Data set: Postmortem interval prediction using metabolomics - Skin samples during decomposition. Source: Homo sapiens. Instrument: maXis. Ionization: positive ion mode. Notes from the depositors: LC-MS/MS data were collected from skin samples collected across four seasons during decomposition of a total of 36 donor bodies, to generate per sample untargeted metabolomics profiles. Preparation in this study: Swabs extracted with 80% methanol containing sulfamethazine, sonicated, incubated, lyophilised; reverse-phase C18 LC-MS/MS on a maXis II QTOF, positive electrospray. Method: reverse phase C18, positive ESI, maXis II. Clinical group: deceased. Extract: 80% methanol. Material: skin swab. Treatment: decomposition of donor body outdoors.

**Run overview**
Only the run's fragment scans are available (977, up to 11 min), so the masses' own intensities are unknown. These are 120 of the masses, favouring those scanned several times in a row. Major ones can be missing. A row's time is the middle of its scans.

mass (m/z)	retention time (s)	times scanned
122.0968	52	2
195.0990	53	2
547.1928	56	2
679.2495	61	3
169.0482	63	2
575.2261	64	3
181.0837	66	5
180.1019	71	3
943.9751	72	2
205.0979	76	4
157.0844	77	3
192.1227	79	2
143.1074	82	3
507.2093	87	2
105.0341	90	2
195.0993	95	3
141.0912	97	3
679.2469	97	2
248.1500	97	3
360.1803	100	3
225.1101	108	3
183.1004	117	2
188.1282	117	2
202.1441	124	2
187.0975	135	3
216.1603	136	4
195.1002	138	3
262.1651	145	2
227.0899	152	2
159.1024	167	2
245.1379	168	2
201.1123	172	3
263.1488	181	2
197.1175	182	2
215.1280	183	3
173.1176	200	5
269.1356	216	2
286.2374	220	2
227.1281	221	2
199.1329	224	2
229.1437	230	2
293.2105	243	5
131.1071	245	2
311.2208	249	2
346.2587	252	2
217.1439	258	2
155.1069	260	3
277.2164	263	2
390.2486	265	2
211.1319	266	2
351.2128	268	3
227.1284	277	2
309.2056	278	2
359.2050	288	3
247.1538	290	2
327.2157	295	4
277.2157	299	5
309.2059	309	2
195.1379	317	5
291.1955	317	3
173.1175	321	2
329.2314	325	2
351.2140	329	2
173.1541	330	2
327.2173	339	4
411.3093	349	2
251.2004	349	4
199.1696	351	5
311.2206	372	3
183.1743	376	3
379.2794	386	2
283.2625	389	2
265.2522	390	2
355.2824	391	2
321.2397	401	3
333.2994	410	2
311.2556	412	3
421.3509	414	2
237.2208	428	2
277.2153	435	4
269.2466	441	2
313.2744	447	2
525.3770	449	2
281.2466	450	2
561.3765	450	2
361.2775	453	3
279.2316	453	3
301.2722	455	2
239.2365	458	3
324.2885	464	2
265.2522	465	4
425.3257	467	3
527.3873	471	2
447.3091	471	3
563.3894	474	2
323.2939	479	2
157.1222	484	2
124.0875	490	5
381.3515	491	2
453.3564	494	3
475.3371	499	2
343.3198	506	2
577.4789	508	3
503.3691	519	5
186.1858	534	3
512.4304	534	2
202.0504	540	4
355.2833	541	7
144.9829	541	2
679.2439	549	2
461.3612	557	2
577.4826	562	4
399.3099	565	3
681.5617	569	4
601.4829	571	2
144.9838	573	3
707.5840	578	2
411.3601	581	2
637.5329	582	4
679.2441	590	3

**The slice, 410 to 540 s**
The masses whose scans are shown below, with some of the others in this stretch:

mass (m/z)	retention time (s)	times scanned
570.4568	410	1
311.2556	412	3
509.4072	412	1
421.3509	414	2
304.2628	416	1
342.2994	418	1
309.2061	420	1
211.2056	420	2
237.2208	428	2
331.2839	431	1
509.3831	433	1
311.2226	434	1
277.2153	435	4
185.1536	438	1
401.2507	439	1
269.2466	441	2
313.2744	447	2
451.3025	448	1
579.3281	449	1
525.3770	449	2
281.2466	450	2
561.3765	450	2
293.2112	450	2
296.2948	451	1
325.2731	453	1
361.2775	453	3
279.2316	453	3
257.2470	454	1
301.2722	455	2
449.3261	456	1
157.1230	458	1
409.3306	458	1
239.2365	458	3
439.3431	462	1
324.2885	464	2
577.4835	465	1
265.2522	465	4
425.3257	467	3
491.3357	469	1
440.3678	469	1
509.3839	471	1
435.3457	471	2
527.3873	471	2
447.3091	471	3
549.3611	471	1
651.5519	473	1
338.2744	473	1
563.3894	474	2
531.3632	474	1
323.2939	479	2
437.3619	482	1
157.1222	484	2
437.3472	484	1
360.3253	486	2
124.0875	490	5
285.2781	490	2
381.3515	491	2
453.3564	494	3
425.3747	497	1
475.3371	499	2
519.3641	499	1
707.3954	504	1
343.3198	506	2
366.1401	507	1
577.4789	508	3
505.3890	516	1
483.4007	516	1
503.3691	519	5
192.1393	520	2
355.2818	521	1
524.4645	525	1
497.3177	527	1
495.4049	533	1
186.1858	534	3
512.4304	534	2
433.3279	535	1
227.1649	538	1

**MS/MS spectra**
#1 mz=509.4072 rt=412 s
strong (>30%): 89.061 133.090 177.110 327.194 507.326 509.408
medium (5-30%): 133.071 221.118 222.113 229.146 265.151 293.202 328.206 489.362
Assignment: Tentative composition C27H57O8+. This scan alone may not settle the call. Some main peaks are unassigned, so the spectrum may be mixed.

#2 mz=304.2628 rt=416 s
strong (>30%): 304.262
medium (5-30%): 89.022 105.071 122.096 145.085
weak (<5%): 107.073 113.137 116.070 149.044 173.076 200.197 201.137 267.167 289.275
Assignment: Tentative composition C20H34NO+. This scan alone may not settle the call.

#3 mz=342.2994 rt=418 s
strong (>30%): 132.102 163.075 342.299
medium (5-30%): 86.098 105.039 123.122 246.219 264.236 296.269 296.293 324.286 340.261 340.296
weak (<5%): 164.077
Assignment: Tentative composition C20H40NO3+.

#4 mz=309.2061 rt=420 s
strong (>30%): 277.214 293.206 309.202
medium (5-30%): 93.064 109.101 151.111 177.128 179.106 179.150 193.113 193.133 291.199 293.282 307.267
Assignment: Losses from the precursor: H2O to 291.199.

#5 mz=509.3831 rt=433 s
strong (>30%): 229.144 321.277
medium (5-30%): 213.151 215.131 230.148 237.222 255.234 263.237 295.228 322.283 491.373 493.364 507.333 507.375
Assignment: C30H53O6+; most likely C30H52O6 as [M+H]+. No structure assigned. Likely class: Fatty Acyls.
Peaks:
  213.151 C12H21O3+
  229.144 C12H21O4+
  237.222 C16H29O+
  255.234 C16H31O2+
  263.237 C18H31O+
  295.228 C18H31O3+
  321.277 C21H37O2+ loss of C9H16O4
  491.373 C30H51O5+ loss of H2O

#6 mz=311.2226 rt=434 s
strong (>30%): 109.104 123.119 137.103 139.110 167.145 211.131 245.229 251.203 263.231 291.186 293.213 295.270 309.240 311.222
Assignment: Tentative composition C18H31O4+. This scan alone may not settle the call. Some main peaks are unassigned, so the spectrum may be mixed.

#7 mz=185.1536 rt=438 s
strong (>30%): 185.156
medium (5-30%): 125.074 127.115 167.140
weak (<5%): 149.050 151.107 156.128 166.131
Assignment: Tentative composition C11H21O2+.

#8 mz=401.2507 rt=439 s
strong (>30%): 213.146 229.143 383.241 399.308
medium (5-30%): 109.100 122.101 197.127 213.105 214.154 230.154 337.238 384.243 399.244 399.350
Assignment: Losses from the precursor: H2O to 383.241, CH2O2 + H2O to 337.238.

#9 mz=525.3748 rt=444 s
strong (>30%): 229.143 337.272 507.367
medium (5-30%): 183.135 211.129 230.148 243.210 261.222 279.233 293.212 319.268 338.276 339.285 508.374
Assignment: Losses from the precursor: H2O to 507.367. Candidate ion formulas, none certain: C28H54NaO7+, score 0.64. The first would be C28H54O7 as [M+Na]+. If C28H54NaO7+: fragment formulas: 507.367 C28H52NaO6+, 339.285 C19H40NaO3+, 293.212 C16H30NaO3+, 279.233 C18H31O2+, 211.129 C10H20NaO3+, 183.135 C9H20NaO2+.

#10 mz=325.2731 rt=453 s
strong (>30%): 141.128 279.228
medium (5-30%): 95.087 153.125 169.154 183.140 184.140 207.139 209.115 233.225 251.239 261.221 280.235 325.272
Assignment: Tentative composition C20H37O3+. This scan alone may not settle the call.

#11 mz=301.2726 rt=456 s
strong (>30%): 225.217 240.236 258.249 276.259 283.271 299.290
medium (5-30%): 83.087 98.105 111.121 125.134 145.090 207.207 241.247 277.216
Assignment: Tentative composition C18H37O3+. This scan alone may not settle the call. Some main peaks are unassigned, so the spectrum may be mixed.

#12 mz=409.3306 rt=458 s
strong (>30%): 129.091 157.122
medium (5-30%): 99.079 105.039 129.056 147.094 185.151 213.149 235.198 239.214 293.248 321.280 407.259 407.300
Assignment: Tentative composition C25H45O4+.
Peaks:
  99.079 C6H11O+
  129.056 C6H9O3+
  129.091 C7H13O2+
  157.122 C9H17O2+
  213.149 C12H21O3+ loss of C13H24O
  293.248 C19H33O2+ loss of C6H12O2
  321.280 C21H37O2+ loss of C4H8O2

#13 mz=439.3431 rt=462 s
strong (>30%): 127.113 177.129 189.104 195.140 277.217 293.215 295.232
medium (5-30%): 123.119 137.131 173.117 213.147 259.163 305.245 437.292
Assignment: Small ions: 127.113 C8H15O+.

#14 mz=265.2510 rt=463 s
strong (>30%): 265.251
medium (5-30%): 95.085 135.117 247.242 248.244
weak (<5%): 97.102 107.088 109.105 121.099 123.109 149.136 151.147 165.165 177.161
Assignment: Composition C18H33O+; not identified further.
Peaks:
  95.085 C7H11+ loss of C11H22O
  97.102 C7H13+ loss of C11H20O
  135.117 C10H15+ loss of C8H18O
  151.147 C11H19+ loss of C7H14O
  165.165 C12H21+ loss of C6H12O
  247.242 C18H31+ loss of H2O
  265.251 C18H33O+ (precursor)

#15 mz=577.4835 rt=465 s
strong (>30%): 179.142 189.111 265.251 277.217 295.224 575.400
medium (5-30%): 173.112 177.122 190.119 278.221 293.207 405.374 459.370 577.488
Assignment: Composition C36H65O5+; not identified further. This scan alone may not settle the call.
Peaks:
  179.142 C12H19O+
  189.111 C9H17O4+
  265.251 C18H33O+
  277.217 C18H29O2+
  295.224 C18H31O3+
  405.374 C27H49O2+ loss of C9H16O3
  577.488 C36H65O5+ (precursor)

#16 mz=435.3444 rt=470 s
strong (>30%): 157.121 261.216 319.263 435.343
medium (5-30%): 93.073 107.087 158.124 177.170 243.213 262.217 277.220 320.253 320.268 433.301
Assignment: Small ions: 107.087 C8H11+.

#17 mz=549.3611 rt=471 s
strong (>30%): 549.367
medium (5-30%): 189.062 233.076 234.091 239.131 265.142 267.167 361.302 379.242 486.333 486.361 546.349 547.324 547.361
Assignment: Unassigned.

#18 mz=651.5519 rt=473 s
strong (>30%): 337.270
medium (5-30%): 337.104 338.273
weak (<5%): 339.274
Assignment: C38H76NaO6+; most likely C19H38O3 as [2M+Na]+. No structure assigned. This ion alone may not settle the call.

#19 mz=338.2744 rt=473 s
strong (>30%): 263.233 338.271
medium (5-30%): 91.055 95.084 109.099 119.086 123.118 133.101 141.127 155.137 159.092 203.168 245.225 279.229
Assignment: Small ions: 123.118 C9H15+, 91.055 C7H7+. Often a marker: 91.055 (benzyl or tropylium); isomers are possible.

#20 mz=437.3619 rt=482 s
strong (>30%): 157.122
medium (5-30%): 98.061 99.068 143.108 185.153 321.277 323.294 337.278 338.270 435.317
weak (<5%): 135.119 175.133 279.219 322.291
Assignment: Tentative composition C27H49O4+.
Peaks:
  143.108 C8H15O2+
  157.122 C9H17O2+
  175.133 C9H19O3+
  185.153 C11H21O2+
  321.277 C21H37O2+ loss of C6H12O2
  323.294 C21H39O2+ loss of C6H10O2

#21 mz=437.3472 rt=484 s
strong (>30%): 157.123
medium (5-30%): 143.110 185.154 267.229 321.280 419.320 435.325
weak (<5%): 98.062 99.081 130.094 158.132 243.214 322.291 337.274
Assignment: Candidate ion formulas, none certain: C24H45N4O3+, score 0.08.

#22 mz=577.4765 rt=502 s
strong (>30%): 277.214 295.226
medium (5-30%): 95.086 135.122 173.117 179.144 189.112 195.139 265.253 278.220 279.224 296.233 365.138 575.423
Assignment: Composition C36H65O5+; not identified further.
Peaks:
  95.086 C7H11+
  173.117 C9H17O3+
  179.144 C12H19O+
  189.112 C9H17O4+
  195.139 C12H19O2+
  265.253 C18H33O+
  277.214 C18H29O2+
  295.226 C18H31O3+

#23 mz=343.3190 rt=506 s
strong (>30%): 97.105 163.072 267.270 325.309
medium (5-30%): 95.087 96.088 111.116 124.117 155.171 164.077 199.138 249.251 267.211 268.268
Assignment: C21H43O3+; most likely C21H42O3 as [M+H]+. No structure assigned.
Structure candidates for C21H42O3 [M+H]+, most likely first:
  0.50 Propylene glycol monostearate, CCCCCCCCCCCCCCCCCC(=O)OCC(C)O
  0.50 something else
Peaks:
  95.087 C7H11+
  111.116 C8H15+
  267.270 C18H35O+ loss of C3H8O2
  325.309 C21H41O2+ loss of H2O

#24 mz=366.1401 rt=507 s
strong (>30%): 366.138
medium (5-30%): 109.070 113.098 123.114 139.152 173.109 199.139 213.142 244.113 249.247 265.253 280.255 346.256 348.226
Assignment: Small ions: 113.098 C7H13O+.

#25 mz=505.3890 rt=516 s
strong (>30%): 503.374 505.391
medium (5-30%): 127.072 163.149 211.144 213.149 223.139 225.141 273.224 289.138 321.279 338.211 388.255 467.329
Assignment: Tentative composition C29H54NaO5+. This ion alone may not settle the call.

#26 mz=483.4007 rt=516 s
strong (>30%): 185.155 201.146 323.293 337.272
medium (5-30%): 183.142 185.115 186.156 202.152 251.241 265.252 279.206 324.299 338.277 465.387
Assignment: Tentative composition C29H55O5+.
Peaks:
  185.155 C11H21O2+
  201.146 C11H21O3+
  265.252 C18H33O+
  323.293 C21H39O2+ loss of C8H16O3
  337.272 C21H37O3+ loss of C8H18O2

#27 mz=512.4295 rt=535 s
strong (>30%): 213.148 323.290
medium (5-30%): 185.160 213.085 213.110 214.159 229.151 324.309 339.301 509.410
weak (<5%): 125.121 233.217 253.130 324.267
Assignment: Tentative composition C30H58NO5+.
Peaks:
  213.148 C12H21O3+
  214.159 C15H20N+

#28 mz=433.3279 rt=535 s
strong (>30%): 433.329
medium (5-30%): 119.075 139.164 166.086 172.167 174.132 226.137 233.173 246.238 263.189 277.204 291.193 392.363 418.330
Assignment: Tentative composition C27H45O4+. This scan alone may not settle the call.

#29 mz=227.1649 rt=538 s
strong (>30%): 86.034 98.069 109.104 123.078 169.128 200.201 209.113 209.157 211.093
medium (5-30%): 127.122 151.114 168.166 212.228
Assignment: Losses from the precursor: H2O to 209.157.

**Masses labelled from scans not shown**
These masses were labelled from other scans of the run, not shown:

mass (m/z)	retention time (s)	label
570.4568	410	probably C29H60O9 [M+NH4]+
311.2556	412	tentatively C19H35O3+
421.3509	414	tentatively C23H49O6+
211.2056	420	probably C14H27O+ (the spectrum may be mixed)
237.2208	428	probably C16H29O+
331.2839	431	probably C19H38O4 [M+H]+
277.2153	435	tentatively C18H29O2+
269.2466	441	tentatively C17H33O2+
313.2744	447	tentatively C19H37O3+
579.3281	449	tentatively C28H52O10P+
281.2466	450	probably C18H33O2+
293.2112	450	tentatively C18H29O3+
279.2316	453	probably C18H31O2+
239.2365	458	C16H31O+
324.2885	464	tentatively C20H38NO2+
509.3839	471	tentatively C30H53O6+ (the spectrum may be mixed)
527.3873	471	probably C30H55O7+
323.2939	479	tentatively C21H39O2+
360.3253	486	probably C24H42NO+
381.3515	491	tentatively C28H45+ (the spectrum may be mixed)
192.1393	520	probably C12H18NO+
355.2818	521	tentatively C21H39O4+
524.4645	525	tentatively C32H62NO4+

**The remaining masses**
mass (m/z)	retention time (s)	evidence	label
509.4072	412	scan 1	tentatively C27H57O8+ (the spectrum may be mixed)
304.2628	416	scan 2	tentatively C20H34NO+
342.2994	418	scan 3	tentatively C20H40NO3+
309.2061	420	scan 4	unlabelled
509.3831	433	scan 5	probably C30H52O6 [M+H]+
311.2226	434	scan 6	tentatively C18H31O4+ (the spectrum may be mixed)
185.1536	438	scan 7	tentatively C11H21O2+
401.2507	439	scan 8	unlabelled
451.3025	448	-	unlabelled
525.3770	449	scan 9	unlabelled
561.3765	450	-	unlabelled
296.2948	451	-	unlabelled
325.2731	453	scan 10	tentatively C20H37O3+
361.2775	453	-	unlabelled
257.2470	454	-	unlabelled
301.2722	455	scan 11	tentatively C18H37O3+ (the spectrum may be mixed)
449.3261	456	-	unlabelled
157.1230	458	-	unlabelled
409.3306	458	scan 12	tentatively C25H45O4+
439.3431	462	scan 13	unlabelled
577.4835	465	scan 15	probably C36H65O5+
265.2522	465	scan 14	C18H33O+
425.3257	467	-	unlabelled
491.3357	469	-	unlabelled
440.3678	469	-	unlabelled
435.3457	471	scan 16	unlabelled
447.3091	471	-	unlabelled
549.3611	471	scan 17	unlabelled
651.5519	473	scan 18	probably C19H38O3 [2M+Na]+
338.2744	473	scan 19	unlabelled
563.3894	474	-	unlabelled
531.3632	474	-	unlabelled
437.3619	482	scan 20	tentatively C27H49O4+
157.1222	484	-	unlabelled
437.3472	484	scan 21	unlabelled
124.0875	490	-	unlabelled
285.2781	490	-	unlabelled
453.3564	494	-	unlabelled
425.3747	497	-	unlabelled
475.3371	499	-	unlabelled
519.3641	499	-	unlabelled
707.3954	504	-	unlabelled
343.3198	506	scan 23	probably C21H42O3 [M+H]+
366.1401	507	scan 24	unlabelled
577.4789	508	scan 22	C36H65O5+
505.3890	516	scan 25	tentatively C29H54NaO5+
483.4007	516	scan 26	tentatively C29H55O5+
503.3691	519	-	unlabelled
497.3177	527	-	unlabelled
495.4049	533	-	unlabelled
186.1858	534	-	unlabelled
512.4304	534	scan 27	tentatively C30H58NO5+
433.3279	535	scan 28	tentatively C27H45O4+
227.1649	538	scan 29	unlabelled